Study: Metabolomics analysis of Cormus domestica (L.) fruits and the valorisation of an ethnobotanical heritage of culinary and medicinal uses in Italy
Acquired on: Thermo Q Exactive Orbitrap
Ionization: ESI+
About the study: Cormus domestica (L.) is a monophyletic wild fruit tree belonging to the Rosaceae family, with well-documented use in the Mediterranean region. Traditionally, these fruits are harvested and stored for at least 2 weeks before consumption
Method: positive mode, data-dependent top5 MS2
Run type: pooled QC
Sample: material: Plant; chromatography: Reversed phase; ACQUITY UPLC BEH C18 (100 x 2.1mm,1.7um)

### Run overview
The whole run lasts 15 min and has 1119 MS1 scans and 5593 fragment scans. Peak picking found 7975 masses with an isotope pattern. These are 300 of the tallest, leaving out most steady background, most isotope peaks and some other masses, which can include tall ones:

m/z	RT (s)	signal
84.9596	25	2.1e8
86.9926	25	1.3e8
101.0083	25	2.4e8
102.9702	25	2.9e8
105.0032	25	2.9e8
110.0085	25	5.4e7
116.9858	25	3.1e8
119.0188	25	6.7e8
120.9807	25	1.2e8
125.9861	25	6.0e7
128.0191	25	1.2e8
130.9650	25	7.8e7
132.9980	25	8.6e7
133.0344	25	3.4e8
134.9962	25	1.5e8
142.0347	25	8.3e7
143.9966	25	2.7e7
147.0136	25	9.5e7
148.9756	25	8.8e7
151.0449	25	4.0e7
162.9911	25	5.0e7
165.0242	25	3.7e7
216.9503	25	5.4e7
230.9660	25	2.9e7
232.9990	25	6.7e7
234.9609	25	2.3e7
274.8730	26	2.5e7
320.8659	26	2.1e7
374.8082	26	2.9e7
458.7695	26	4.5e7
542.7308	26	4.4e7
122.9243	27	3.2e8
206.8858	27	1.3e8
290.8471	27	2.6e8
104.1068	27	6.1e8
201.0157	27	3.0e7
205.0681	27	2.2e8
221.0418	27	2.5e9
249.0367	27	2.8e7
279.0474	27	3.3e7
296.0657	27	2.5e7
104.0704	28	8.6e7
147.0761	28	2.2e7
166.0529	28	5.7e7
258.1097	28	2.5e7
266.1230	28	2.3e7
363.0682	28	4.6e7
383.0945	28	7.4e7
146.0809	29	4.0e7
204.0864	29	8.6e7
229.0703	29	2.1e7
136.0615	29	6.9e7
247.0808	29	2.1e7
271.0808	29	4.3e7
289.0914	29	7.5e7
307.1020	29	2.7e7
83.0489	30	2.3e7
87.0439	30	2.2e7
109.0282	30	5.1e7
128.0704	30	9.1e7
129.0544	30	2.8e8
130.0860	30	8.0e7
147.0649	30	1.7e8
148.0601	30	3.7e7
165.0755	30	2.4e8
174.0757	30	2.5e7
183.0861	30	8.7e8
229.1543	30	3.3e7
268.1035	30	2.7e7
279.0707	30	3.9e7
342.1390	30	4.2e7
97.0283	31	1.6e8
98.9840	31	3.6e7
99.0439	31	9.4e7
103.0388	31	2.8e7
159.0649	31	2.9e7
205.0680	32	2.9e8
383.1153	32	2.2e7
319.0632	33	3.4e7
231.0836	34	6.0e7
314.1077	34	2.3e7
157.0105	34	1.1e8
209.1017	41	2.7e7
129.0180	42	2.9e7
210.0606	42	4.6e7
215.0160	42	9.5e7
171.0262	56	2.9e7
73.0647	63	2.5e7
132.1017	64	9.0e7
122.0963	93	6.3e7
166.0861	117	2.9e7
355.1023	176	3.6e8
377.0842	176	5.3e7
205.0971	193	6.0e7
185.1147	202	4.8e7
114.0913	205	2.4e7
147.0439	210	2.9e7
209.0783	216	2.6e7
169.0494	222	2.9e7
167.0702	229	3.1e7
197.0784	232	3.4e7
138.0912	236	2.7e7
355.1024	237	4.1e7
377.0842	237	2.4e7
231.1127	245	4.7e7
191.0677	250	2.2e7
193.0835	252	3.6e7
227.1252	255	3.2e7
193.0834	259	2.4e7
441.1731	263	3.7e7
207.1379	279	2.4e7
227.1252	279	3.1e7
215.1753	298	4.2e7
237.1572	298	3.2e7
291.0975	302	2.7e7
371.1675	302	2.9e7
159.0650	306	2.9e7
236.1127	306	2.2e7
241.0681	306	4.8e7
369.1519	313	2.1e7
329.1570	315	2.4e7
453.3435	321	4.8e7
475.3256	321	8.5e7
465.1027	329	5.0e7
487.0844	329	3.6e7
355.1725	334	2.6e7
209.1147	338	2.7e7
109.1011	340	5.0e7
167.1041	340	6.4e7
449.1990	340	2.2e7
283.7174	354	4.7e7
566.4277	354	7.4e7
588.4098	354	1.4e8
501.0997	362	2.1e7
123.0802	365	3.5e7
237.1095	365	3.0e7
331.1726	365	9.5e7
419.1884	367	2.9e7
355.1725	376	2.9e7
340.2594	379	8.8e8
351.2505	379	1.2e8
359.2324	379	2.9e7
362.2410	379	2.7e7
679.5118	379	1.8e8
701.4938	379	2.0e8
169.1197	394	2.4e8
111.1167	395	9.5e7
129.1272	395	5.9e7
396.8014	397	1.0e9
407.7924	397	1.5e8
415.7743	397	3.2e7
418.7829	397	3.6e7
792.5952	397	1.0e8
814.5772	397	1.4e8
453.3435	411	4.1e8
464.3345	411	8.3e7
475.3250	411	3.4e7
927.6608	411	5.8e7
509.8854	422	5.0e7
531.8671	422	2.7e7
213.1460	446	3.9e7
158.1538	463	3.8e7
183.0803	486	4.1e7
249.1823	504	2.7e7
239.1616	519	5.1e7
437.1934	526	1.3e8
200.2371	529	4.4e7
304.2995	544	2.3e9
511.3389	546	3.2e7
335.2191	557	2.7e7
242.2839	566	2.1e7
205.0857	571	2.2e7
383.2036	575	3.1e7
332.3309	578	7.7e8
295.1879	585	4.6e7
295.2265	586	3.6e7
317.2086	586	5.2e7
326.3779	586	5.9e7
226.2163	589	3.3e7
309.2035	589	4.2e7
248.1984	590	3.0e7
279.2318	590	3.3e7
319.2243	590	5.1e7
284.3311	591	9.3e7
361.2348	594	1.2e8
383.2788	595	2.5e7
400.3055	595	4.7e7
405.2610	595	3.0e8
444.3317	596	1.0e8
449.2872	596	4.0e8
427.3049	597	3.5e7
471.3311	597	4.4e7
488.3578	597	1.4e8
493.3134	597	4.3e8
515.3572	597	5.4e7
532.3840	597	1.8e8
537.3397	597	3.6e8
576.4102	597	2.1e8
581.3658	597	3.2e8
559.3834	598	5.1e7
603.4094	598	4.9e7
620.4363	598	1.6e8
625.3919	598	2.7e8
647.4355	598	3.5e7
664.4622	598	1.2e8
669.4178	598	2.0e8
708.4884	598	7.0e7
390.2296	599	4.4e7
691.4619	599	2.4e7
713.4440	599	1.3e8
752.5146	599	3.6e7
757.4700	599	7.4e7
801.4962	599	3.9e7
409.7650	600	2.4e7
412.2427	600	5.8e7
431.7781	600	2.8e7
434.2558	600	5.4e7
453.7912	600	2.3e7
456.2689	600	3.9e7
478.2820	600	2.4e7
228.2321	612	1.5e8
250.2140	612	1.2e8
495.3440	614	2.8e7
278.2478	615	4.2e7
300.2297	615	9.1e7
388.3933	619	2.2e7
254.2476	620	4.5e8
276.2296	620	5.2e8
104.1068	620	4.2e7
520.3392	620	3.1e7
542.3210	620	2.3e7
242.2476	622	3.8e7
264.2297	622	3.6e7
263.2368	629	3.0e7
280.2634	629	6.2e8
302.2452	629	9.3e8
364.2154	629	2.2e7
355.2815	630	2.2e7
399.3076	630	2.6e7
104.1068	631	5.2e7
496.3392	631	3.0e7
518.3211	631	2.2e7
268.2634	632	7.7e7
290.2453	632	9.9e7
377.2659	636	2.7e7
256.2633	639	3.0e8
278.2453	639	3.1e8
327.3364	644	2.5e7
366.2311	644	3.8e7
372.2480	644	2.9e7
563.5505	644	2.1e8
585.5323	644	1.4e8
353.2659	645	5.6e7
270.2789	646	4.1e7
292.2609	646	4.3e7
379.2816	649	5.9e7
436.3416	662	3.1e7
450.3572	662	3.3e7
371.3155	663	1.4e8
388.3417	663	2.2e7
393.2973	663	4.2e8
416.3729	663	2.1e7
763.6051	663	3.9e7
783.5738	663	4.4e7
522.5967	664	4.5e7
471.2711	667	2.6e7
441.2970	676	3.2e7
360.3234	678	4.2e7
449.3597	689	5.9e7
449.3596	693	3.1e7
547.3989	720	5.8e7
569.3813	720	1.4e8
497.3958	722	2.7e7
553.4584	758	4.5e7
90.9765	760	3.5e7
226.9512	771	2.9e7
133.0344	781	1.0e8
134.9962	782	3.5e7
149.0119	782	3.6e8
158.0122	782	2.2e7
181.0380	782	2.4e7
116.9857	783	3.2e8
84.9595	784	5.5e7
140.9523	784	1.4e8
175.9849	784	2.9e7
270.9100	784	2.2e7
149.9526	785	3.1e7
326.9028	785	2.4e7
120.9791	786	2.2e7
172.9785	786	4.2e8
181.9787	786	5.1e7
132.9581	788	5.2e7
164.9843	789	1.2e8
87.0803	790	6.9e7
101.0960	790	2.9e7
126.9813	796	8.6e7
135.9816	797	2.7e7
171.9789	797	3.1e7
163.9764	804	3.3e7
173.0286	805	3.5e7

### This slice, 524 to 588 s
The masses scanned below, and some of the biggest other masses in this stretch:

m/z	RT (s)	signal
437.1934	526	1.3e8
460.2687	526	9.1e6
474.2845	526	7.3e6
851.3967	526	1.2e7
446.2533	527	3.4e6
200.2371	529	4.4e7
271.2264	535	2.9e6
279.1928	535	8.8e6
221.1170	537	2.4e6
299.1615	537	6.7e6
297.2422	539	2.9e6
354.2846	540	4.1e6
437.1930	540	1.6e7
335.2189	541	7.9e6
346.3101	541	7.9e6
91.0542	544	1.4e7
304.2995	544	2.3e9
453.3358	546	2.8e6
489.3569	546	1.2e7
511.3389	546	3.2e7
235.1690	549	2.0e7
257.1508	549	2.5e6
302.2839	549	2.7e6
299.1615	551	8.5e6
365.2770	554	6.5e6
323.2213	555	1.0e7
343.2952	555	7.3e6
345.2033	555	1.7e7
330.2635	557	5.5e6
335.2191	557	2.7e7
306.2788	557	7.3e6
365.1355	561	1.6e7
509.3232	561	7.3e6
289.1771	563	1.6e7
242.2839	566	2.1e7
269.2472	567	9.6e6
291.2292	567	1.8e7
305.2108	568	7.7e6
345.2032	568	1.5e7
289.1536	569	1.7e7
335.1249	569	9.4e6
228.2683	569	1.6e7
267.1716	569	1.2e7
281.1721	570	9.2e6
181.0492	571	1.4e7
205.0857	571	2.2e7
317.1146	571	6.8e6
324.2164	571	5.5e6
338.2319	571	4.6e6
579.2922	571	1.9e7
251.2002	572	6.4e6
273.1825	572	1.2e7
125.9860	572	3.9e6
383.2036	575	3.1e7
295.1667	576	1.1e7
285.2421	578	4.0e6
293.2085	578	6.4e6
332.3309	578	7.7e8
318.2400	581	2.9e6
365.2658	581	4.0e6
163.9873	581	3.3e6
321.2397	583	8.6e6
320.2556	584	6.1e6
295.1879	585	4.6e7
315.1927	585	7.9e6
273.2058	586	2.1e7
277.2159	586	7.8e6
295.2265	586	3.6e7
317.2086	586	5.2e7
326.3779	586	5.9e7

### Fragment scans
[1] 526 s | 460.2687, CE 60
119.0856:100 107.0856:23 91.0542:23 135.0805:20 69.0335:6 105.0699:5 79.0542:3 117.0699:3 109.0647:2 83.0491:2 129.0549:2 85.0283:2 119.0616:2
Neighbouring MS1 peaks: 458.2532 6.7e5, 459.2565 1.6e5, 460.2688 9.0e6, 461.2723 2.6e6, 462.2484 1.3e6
Precursor ion composition C26H38NO6+; no structure assigned.
Peak assignments:
  135.0805 C9H11O+
  119.0856 C9H11+
  107.0856 C8H11+
  105.0699 C8H9+
  91.0542 C7H7+
  69.0335 C4H5O+

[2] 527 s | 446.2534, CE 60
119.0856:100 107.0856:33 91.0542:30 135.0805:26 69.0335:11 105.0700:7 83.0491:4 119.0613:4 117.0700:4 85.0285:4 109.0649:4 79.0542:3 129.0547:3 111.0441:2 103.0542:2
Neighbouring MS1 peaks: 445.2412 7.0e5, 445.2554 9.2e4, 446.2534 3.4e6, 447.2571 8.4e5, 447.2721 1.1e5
Composition C25H36NO6+; not identified further.
Peak assignments:
  135.0805 C9H11O+
  119.0856 C9H11+
  107.0856 C8H11+
  105.0700 C8H9+
  91.0542 C7H7+
  69.0335 C4H5O+

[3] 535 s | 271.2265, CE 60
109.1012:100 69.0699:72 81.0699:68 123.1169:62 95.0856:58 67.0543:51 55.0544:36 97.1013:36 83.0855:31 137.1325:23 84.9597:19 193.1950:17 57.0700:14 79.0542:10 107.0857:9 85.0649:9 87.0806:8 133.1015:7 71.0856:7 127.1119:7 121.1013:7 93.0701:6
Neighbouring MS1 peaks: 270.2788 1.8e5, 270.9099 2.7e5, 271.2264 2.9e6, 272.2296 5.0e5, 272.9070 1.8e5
Composition C16H31O3+; not identified further.
Peak assignments:
  193.1950 C14H25+ (C2H6O3 lost)
  137.1325 C10H17+ (C6H14O3 lost)
  133.1015 C10H13+
  127.1119 C8H15O+ (C8H16O2 lost)
  123.1169 C9H15+ (C7H16O3 lost)
  121.1013 C9H13+
  109.1012 C8H13+ (C8H18O3 lost)
  107.0857 C8H11+
  97.1013 C7H13+ (C9H18O3 lost)
  95.0856 C7H11+ (C9H20O3 lost)
  93.0701 C7H9+
  87.0806 C5H11O+ (C11H20O2 lost)
  85.0649 C5H9O+ (C11H22O2 lost)
  83.0855 C6H11+ (C10H20O3 lost)
  81.0699 C6H9+ (C10H22O3 lost)
  79.0542 C6H7+
  71.0856 C5H11+
  69.0699 C5H9+
  67.0543 C5H7+
  57.0700 C4H9+
  55.0544 C4H7+

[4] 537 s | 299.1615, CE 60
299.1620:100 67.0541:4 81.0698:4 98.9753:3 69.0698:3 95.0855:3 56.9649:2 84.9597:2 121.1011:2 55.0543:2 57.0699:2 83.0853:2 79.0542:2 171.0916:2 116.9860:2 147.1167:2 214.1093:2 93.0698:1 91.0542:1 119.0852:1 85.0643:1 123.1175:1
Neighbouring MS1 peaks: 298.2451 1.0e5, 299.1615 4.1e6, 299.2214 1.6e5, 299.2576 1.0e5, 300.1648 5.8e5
Composition C17H24NaO3+; not identified further. This ion alone may not settle the call.
Peak assignments:
  299.1620 C17H24NaO3+ precursor
  147.1167 C11H15+ (C6H9NaO3 lost)
  123.1175 C9H15+ (C8H9NaO3 lost)
  121.1011 C9H13+ (C8H11NaO3 lost)
  119.0852 C9H11+ (C8H13NaO3 lost)
  95.0855 C7H11+
  93.0698 C7H9+
  91.0542 C7H7+
  85.0643 C5H9O+
  83.0853 C6H11+
  81.0698 C6H9+
  79.0542 C6H7+
  69.0698 C5H9+
  67.0541 C5H7+
  57.0699 C4H9+
  55.0543 C4H7+

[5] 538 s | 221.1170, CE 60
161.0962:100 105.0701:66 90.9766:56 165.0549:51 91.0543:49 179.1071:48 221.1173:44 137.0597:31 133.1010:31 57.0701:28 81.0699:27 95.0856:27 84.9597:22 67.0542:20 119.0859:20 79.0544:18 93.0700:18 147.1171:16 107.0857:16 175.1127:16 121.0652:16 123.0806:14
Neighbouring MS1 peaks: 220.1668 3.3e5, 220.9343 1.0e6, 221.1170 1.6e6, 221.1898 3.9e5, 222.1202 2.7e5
Composition C13H17O3+; not identified further.
Peak assignments:
  221.1173 C13H17O3+ precursor
  179.1071 C11H15O2+ (C2H2O lost)
  175.1127 C12H15O+ (CH2O2 lost)
  165.0549 C9H9O3+ (C4H8 lost)
  161.0962 C11H13O+ (C2H4O2 lost)
  147.1171 C11H15+ (C2H2O3 lost)
  137.0597 C8H9O2+ (C5H8O lost)
  133.1010 C10H13+ (C3H4O3 lost)
  123.0806 C8H11O+ (C5H6O2 lost)
  121.0652 C8H9O+ (C5H8O2 lost)
  119.0859 C9H11+ (C4H6O3 lost)
  107.0857 C8H11+ (C5H6O3 lost)
  105.0701 C8H9+ (C5H8O3 lost)
  95.0856 C7H11+ (C6H6O3 lost)
  93.0700 C7H9+ (C6H8O3 lost)
  91.0543 C7H7+ (C6H10O3 lost)
  81.0699 C6H9+ (C7H8O3 lost)
  79.0544 C6H7+ (C7H10O3 lost)
  67.0542 C5H7+ (C8H10O3 lost)
  57.0701 C4H9+ (C9H8O3 lost)

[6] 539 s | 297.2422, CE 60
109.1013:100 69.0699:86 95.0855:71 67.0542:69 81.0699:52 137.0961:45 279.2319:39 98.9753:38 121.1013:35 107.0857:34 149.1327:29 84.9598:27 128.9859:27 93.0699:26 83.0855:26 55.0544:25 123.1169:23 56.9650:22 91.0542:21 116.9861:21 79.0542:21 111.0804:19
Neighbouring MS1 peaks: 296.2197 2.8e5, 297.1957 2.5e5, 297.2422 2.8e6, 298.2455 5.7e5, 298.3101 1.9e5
Composition C18H33O3+; not identified further.
Peak assignments:
  279.2319 C18H31O2+ (H2O lost)
  149.1327 C11H17+ (C7H16O3 lost)
  137.0961 C9H13O+ (C9H20O2 lost)
  123.1169 C9H15+ (C9H18O3 lost)
  121.1013 C9H13+ (C9H20O3 lost)
  111.0804 C7H11O+ (C11H22O2 lost)
  109.1013 C8H13+ (C10H20O3 lost)
  107.0857 C8H11+ (C10H22O3 lost)
  95.0855 C7H11+
  93.0699 C7H9+
  91.0542 C7H7+
  83.0855 C6H11+
  81.0699 C6H9+
  79.0542 C6H7+
  69.0699 C5H9+
  67.0542 C5H7+
  55.0544 C4H7+

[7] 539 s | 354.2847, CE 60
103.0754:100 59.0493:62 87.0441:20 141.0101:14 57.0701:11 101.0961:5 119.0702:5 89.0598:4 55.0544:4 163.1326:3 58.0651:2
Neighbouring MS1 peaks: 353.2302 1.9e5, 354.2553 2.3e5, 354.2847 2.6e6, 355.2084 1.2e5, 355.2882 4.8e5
C17H40NO6+; most likely C17H36O6 as [M+NH4]+. No structure assigned.
Chance of each structure for C17H36O6 [M+NH4]+:
  CCCCOCCOCCOCOCCOCCOCCCC (0.42)
  none of these (0.58)
Peak assignments:
  119.0702 C5H11O3+
  103.0754 C5H11O2+
  101.0961 C6H13O+
  87.0441 C4H7O2+
  59.0493 C3H7O+
  57.0701 C4H9+

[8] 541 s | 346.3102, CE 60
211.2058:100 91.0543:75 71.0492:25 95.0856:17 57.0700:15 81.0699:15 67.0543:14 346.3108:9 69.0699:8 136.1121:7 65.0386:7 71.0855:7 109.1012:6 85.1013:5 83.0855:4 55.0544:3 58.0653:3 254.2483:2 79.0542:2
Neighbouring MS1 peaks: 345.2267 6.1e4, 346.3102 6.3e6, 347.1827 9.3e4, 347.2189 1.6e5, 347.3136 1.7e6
C23H40NO+; most likely C23H40NO as [M]+. No structure assigned.
Chance of each structure for C23H40NO [M]+:
  CCCCCCCCCC(=O)CCCC[N+](C)(C)Cc1ccccc1 (in silico) (0.19)
  none of these (0.81)
Peak assignments:
  346.3108 C23H40NO+ precursor
  211.2058 C14H27O+ (C9H13N lost)
  136.1121 C9H14N+
  109.1012 C8H13+
  95.0856 C7H11+
  91.0543 C7H7+
  85.1013 C6H13+
  81.0699 C6H9+
  71.0855 C5H11+
  71.0492 C4H7O+
  69.0699 C5H9+
  67.0543 C5H7+
  65.0386 C5H5+
  57.0700 C4H9+

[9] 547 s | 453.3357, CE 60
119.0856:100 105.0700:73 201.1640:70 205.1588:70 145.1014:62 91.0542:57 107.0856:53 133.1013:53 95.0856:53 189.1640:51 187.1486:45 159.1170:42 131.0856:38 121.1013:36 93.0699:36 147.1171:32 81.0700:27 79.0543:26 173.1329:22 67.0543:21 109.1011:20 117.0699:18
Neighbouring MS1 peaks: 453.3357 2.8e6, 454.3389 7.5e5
Composition C30H45O3+; not identified further.
Peak assignments:
  205.1588 C14H21O+
  201.1640 C15H21+
  189.1640 C14H21+
  187.1486 C14H19+
  173.1329 C13H17+
  159.1170 C12H15+
  147.1171 C11H15+
  145.1014 C11H13+
  133.1013 C10H13+
  131.0856 C10H11+
  121.1013 C9H13+
  119.0856 C9H11+
  117.0699 C9H9+
  109.1011 C8H13+
  107.0856 C8H11+
  105.0700 C8H9+
  95.0856 C7H11+
  93.0699 C7H9+
  91.0542 C7H7+
  81.0700 C6H9+
  79.0543 C6H7+
  67.0543 C5H7+

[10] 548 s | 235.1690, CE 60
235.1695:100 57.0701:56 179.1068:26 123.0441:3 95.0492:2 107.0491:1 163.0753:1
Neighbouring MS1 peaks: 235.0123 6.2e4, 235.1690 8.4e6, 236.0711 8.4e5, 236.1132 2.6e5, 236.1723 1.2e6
Composition C15H23O2+; not identified further.
Peak assignments:
  235.1695 C15H23O2+ precursor
  179.1068 C11H15O2+ (C4H8 lost)
  123.0441 C7H7O2+ (C8H16 lost)
  95.0492 C6H7O+ (C9H16O lost)
  57.0701 C4H9+ (C11H14O2 lost)

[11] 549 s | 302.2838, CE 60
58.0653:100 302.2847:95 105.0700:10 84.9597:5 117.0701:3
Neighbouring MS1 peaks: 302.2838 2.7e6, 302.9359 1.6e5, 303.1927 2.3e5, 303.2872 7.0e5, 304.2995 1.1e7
Composition C21H36N+; not identified further.
Peak assignments:
  302.2847 C21H36N+ precursor
  105.0700 C8H9+ (C13H27N lost)
  58.0653 C3H8N+

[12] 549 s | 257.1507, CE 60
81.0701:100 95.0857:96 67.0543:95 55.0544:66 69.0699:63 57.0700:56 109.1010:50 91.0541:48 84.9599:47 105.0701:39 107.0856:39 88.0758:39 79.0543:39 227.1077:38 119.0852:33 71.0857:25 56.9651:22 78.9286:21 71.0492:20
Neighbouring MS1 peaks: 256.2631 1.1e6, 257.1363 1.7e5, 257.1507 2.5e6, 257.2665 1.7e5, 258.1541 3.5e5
[M+Na]+ of C15H22O2, probably 3,5-Ditert-butyl-4-hydroxybenzaldehyde, CC(C)(C)c1cc(C=O)cc(C(C)(C)C)c1O. This ion alone may not settle the call.
Peak assignments:
  119.0852 C9H11+ (C6H11NaO2 lost)
  109.1010 C8H13+ (C7H9NaO2 lost)
  107.0856 C8H11+ (C7H11NaO2 lost)
  105.0701 C8H9+ (C7H13NaO2 lost)
  95.0857 C7H11+ (C8H11NaO2 lost)
  91.0541 C7H7+ benzyl/tropylium
  81.0701 C6H9+ (C9H13NaO2 lost)
  79.0543 C6H7+ (C9H15NaO2 lost)
  71.0857 C5H11+ (C10H11NaO2 lost)
  71.0492 C4H7O+ (C11H15NaO lost)
  69.0699 C5H9+ (C10H13NaO2 lost)
  67.0543 C5H7+ (C10H15NaO2 lost)
  57.0700 C4H9+ from *C(C)(C)C
  55.0544 C4H7+

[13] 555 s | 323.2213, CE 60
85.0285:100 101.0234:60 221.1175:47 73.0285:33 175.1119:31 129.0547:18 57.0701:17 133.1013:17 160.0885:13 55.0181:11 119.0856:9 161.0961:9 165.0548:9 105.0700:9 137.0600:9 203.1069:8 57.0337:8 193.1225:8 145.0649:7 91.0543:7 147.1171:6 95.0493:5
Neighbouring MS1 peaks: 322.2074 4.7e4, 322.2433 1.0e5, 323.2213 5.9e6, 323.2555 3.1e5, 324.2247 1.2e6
C19H31O4+; most likely C19H30O4 as [M+H]+. No structure assigned.
Peak assignments:
  221.1175 C13H17O3+ (C6H14O lost)
  193.1225 C12H17O2+ (C7H14O2 lost)
  175.1119 C12H15O+ (C7H16O3 lost)
  165.0548 C9H9O3+ (C10H22O lost)
  161.0961 C11H13O+ (C8H18O3 lost)
  160.0885 C11H12O+•
  147.1171 C11H15+ (C8H16O4 lost)
  145.0649 C10H9O+
  137.0600 C8H9O2+ (C11H22O2 lost)
  133.1013 C10H13+ (C9H18O4 lost)
  129.0547 C6H9O3+ (C13H22O lost)
  119.0856 C9H11+
  105.0700 C8H9+
  101.0234 C4H5O3+
  95.0493 C6H7O+
  91.0543 C7H7+
  85.0285 C4H5O2+
  73.0285 C3H5O2+
  57.0701 C4H9+
  57.0337 C3H5O+
  55.0181 C3H3O+

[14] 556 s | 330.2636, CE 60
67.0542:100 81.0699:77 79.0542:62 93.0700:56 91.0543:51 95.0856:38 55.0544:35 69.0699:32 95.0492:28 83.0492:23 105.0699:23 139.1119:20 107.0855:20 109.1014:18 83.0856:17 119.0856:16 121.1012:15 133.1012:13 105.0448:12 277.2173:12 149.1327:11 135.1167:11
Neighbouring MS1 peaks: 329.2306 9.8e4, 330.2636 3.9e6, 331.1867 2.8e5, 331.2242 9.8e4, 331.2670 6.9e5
Composition C18H36NO4+; not identified further.
Peak assignments:
  277.2173 C18H29O2+ (2 H2O + NH3 lost)
  149.1327 C11H17+
  139.1119 C9H15O+ (C9H21NO3 lost)
  135.1167 C10H15+
  133.1012 C10H13+
  121.1012 C9H13+
  119.0856 C9H11+
  109.1014 C8H13+
  107.0855 C8H11+
  105.0699 C8H9+
  95.0856 C7H11+
  95.0492 C6H7O+
  93.0700 C7H9+
  91.0543 C7H7+
  83.0856 C6H11+
  83.0492 C5H7O+
  81.0699 C6H9+
  79.0542 C6H7+
  69.0699 C5H9+
  67.0542 C5H7+
  55.0544 C4H7+

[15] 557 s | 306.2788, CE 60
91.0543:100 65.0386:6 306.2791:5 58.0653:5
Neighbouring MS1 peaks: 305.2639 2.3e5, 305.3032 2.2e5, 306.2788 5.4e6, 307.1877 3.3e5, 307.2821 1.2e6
C20H36NO+; most likely C20H36NO as [M]+. No structure assigned.
Chance of each structure for C20H36NO [M]+:
  CCCCCCCCCCCC[N+](C)(O)Cc1ccccc1 (in silico) (0.07)
  C[N+](C)(CCCCCCCCCCCO)Cc1ccccc1 (in silico) (0.06)
  none of these (0.87)
Peak assignments:
  306.2791 C20H36NO+ precursor
  91.0543 C7H7+
  65.0386 C5H5+
  58.0653 C3H8N+

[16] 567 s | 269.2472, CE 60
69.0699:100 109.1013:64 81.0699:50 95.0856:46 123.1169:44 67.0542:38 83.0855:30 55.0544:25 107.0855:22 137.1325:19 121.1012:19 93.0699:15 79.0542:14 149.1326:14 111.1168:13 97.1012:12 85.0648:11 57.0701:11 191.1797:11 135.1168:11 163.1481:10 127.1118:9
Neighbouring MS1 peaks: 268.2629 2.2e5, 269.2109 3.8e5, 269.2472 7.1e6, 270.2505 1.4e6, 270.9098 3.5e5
Composition C17H33O2+; not identified further.
Peak assignments:
  191.1797 C14H23+
  137.1325 C10H17+ (C7H16O2 lost)
  135.1168 C10H15+
  127.1118 C8H15O+ (C9H18O lost)
  123.1169 C9H15+ (C8H18O2 lost)
  121.1012 C9H13+
  111.1168 C8H15+ (C9H18O2 lost)
  109.1013 C8H13+ (C9H20O2 lost)
  107.0855 C8H11+
  97.1012 C7H13+ (C10H20O2 lost)
  95.0856 C7H11+ (C10H22O2 lost)
  93.0699 C7H9+
  85.0648 C5H9O+ (C12H24O lost)
  83.0855 C6H11+ (C11H22O2 lost)
  81.0699 C6H9+ (C11H24O2 lost)
  79.0542 C6H7+
  69.0699 C5H9+
  67.0542 C5H7+
  57.0701 C4H9+
  55.0544 C4H7+

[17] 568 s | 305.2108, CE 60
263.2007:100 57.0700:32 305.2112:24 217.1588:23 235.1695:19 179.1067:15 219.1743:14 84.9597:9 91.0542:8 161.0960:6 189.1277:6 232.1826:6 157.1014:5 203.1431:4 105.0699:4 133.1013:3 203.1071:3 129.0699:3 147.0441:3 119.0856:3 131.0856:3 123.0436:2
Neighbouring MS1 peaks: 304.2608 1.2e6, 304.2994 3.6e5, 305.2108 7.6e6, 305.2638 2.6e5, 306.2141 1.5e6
Composition C19H29O3+; not identified further.
Peak assignments:
  305.2112 C19H29O3+ precursor
  263.2007 C17H27O2+ (C2H2O lost)
  235.1695 C15H23O2+ (C4H6O lost)
  219.1743 C15H23O+ (C4H6O2 lost)
  217.1588 C15H21O+ (C4H8O2 lost)
  203.1431 C14H19O+ (C5H10O2 lost)
  189.1277 C13H17O+ (C6H12O2 lost)
  179.1067 C11H15O2+ (C8H14O lost)
  161.0960 C11H13O+ (C8H16O2 lost)
  157.1014 C12H13+ (C7H16O3 lost)
  105.0699 C8H9+
  91.0542 C7H7+
  57.0700 C4H9+

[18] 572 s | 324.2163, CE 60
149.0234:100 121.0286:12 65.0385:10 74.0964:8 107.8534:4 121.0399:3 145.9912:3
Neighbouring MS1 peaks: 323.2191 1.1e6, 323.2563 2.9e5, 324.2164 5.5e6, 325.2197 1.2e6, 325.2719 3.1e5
Composition C18H30NO4+; not identified further.
Peak assignments:
  149.0234 C8H5O3+
  121.0286 C7H5O2+
  74.0964 C4H12N+
  65.0385 C5H5+

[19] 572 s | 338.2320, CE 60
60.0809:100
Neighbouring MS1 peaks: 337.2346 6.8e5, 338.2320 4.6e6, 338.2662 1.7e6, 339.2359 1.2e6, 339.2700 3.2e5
Tentative composition C19H32NO4+.
Peak assignments:
  60.0809 C3H10N+

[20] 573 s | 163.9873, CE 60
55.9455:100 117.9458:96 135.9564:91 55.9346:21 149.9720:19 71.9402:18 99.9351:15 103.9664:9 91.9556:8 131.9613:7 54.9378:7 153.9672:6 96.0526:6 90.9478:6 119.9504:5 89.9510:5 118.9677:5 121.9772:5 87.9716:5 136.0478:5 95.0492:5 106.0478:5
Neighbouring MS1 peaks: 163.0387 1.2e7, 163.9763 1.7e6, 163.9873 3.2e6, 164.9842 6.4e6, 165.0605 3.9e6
Reads as inorganic or metal-containing ion.

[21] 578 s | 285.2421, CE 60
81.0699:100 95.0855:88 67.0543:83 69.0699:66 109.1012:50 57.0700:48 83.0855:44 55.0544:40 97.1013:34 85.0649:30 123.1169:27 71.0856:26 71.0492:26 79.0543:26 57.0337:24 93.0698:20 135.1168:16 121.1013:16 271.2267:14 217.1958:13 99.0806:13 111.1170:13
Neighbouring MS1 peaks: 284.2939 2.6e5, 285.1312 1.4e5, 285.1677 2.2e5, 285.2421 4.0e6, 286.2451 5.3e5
Composition C17H33O3+; not identified further.
Peak assignments:
  271.2267 C16H31O3+ (CH2 lost)
  217.1958 C16H25+
  135.1168 C10H15+
  123.1169 C9H15+ (C8H18O3 lost)
  121.1013 C9H13+
  111.1170 C8H15+ (C9H18O3 lost)
  109.1012 C8H13+ (C9H20O3 lost)
  99.0806 C6H11O+ (C11H22O2 lost)
  97.1013 C7H13+ (C10H20O3 lost)
  95.0855 C7H11+ (C10H22O3 lost)
  93.0698 C7H9+
  85.0649 C5H9O+
  83.0855 C6H11+
  81.0699 C6H9+
  79.0543 C6H7+
  71.0856 C5H11+
  71.0492 C4H7O+
  69.0699 C5H9+
  67.0543 C5H7+
  57.0700 C4H9+
  57.0337 C3H5O+
  55.0544 C4H7+

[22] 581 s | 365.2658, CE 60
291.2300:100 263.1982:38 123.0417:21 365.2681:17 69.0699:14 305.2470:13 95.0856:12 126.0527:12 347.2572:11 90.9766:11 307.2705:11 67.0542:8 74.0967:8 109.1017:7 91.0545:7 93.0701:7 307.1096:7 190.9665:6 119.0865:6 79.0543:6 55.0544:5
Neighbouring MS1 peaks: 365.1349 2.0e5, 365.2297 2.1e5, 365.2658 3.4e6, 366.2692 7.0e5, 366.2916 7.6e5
Tentative composition C20H38NaO4+.
Peak assignments:
  365.2681 C20H38NaO4+ precursor
  305.2470 C20H33O2+
  291.2300 C17H32NaO2+ (C3H6O2 lost)
  263.1982 C15H28NaO2+ (C5H10O2 lost)
  123.0417 C5H8NaO2+
  119.0865 C9H11+
  109.1017 C8H13+
  95.0856 C7H11+
  93.0701 C7H9+
  91.0545 C7H7+
  79.0543 C6H7+
  69.0699 C5H9+
  67.0542 C5H7+
  55.0544 C4H7+

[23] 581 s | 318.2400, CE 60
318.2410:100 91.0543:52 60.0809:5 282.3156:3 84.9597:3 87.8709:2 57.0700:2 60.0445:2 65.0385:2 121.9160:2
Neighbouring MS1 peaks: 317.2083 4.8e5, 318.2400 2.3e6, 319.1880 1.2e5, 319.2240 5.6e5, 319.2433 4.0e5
Small ions: 91.0543 C7H7+, 60.0809 C3H10N+. Possible markers: 91.0543 (benzyl or tropylium). Ranked ion formulas (unconfirmed): C18H33NNaO2+, score 0.25. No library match.

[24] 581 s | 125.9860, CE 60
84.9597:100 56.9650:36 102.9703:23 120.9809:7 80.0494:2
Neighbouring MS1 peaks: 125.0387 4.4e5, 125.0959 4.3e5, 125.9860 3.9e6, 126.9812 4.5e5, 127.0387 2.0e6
Likely calcium adduct ion: CaC3H4NO2+.

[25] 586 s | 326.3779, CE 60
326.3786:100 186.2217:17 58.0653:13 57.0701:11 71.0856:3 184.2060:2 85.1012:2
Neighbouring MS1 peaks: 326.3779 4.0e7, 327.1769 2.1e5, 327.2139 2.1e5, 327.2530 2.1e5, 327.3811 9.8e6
Composition C22H48N+; not identified further. Class: Organonitrogen compounds.
Peak assignments:
  326.3786 C22H48N+ precursor
  186.2217 C12H28N+ (C10H20 lost)
  184.2060 C12H26N+ (C10H22 lost)
  85.1012 C6H13+
  71.0856 C5H11+
  58.0653 C3H8N+
  57.0701 C4H9+

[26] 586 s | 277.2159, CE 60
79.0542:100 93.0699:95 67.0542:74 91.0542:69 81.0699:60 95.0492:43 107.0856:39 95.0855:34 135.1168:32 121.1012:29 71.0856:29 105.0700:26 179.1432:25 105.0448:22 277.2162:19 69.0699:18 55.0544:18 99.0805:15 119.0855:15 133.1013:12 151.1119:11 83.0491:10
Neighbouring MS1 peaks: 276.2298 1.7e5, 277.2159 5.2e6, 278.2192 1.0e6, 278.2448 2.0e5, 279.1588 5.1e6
Composition C18H29O2+; not identified further.
Peak assignments:
  277.2162 C18H29O2+ precursor
  179.1432 C12H19O+ (C6H10O lost)
  151.1119 C10H15O+ (C8H14O lost)
  135.1168 C10H15+ (C8H14O2 lost)
  133.1013 C10H13+ (C8H16O2 lost)
  121.1012 C9H13+ (C9H16O2 lost)
  119.0855 C9H11+ (C9H18O2 lost)
  107.0856 C8H11+ (C10H18O2 lost)
  105.0700 C8H9+ (C10H20O2 lost)
  99.0805 C6H11O+ (C12H18O lost)
  95.0855 C7H11+ (C11H18O2 lost)
  95.0492 C6H7O+ (C12H22O lost)
  93.0699 C7H9+ (C11H20O2 lost)
  91.0542 C7H7+ (C11H22O2 lost)
  83.0491 C5H7O+ (C13H22O lost)
  81.0699 C6H9+ (C12H20O2 lost)
  79.0542 C6H7+ (C12H22O2 lost)
  71.0856 C5H11+
  69.0699 C5H9+
  67.0542 C5H7+
  55.0544 C4H7+

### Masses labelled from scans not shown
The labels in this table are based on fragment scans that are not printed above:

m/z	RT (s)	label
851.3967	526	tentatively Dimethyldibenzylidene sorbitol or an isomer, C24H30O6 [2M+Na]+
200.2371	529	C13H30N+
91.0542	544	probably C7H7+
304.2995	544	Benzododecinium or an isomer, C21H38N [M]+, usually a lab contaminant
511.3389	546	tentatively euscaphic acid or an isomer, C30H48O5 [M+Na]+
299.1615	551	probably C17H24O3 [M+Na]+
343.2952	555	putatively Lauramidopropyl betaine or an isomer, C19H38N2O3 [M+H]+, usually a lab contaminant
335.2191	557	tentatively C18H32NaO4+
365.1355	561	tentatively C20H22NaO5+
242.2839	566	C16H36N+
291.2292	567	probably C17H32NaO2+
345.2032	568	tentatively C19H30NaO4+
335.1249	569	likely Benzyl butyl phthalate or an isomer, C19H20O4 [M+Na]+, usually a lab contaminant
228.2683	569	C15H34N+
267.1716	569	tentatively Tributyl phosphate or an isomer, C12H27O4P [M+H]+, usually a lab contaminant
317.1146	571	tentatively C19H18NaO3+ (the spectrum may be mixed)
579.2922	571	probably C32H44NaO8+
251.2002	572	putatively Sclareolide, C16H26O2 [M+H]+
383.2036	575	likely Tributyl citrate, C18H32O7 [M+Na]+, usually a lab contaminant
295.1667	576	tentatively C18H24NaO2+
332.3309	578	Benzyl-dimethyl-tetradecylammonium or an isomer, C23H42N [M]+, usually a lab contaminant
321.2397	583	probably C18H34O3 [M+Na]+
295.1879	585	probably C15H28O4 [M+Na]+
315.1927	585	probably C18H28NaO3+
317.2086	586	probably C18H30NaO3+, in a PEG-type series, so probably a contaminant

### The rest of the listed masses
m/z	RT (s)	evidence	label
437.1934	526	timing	probably [M+Na]+ of the molecule that gives 851.3967 (tentatively Dimethyldibenzylidene sorbitol or an isomer)
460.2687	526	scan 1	C26H38NO6+
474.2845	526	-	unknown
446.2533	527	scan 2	C25H36NO6+
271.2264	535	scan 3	C16H31O3+
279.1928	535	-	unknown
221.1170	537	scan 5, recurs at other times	C13H17O3+ (perhaps background, or a peak's tail)
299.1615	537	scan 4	probably C17H24NaO3+
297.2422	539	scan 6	C18H33O3+
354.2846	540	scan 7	probably C17H36O6 [M+NH4]+
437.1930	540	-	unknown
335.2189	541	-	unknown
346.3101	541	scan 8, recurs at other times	probably C23H40NO [M]+ (perhaps background, or a peak's tail)
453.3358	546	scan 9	C30H45O3+
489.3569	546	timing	probably [M+H]+ of the molecule that gives 511.3389 (tentatively euscaphic acid or an isomer)
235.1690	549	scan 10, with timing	probably [M+H]+ of the molecule that gives 257.1508 (likely 3,5-Ditert-butyl-4-hydroxybenzaldehyde), usually a lab contaminant
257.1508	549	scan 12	likely 3,5-Ditert-butyl-4-hydroxybenzaldehyde, C15H22O2 [M+Na]+, usually a lab contaminant
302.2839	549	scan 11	C21H36N+
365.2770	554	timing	probably [M+Na]+ of the molecule that gives 343.2952 (putatively Lauramidopropyl betaine or an isomer), usually a lab contaminant
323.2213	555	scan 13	probably C19H30O4 [M+H]+
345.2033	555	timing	probably [M+Na]+ of the molecule that gives 323.2213 (C19H30O4)
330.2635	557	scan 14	C18H36NO4+
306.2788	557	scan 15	probably C20H36NO [M]+
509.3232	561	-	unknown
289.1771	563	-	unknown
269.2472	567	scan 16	C17H33O2+
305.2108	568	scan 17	C19H29O3+
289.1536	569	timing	probably [M+Na]+ of the molecule that gives 267.1716 (tentatively Tributyl phosphate or an isomer), usually a lab contaminant
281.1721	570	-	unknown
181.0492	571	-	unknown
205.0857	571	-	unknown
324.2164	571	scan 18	C18H30NO4+
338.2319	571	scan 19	tentatively C19H32NO4+
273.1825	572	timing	probably [M+Na]+ of the molecule that gives 251.2002 (putatively Sclareolide)
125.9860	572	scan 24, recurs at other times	probably a calcium adduct ion (perhaps background, or a peak's tail)
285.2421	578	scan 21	C17H33O3+
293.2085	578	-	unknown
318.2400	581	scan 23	unknown
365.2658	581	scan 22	tentatively C20H38NaO4+
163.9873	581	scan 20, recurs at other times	probably an inorganic or metal-containing ion (perhaps background, or a peak's tail)
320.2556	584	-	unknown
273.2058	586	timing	probably [M+H]+ of the molecule that gives 295.1879 (C15H28O4)
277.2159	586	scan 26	C18H29O2+
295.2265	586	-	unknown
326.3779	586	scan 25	C22H48N+

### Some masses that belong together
- At 526 s, 2 masses probably come from one molecule, tentatively Dimethyldibenzylidene sorbitol or an isomer (C24H30O6): 851.3967 [2M+Na]+ and 437.1934 [M+Na]+.
- At 546 s, 2 masses probably come from one molecule, tentatively euscaphic acid or an isomer (C30H48O5): 511.3389 [M+Na]+ and 489.3569 [M+H]+.
- At 549 s, 2 masses probably come from one molecule, likely 3,5-Ditert-butyl-4-hydroxybenzaldehyde (C15H22O2), usually a lab contaminant: 257.1508 [M+Na]+ and 235.1690 [M+H]+.
- At 555 s, 2 masses probably come from one molecule, putatively Lauramidopropyl betaine or an isomer (C19H38N2O3), usually a lab contaminant: 343.2952 [M+H]+ and 365.2770 [M+Na]+.
- At 555 s, 2 masses probably come from one molecule, C19H30O4: 323.2213 [M+H]+ and 345.2033 [M+Na]+.
- At 569 s, 2 masses probably come from one molecule, tentatively Tributyl phosphate or an isomer (C12H27O4P), usually a lab contaminant: 267.1716 [M+H]+ and 289.1536 [M+Na]+.
- At 572 s, 2 masses probably come from one molecule, putatively Sclareolide (C16H26O2): 251.2002 [M+H]+ and 273.1825 [M+Na]+.
- At 585 s, 2 masses probably come from one molecule, C15H28O4: 295.1879 [M+Na]+ and 273.2058 [M+H]+.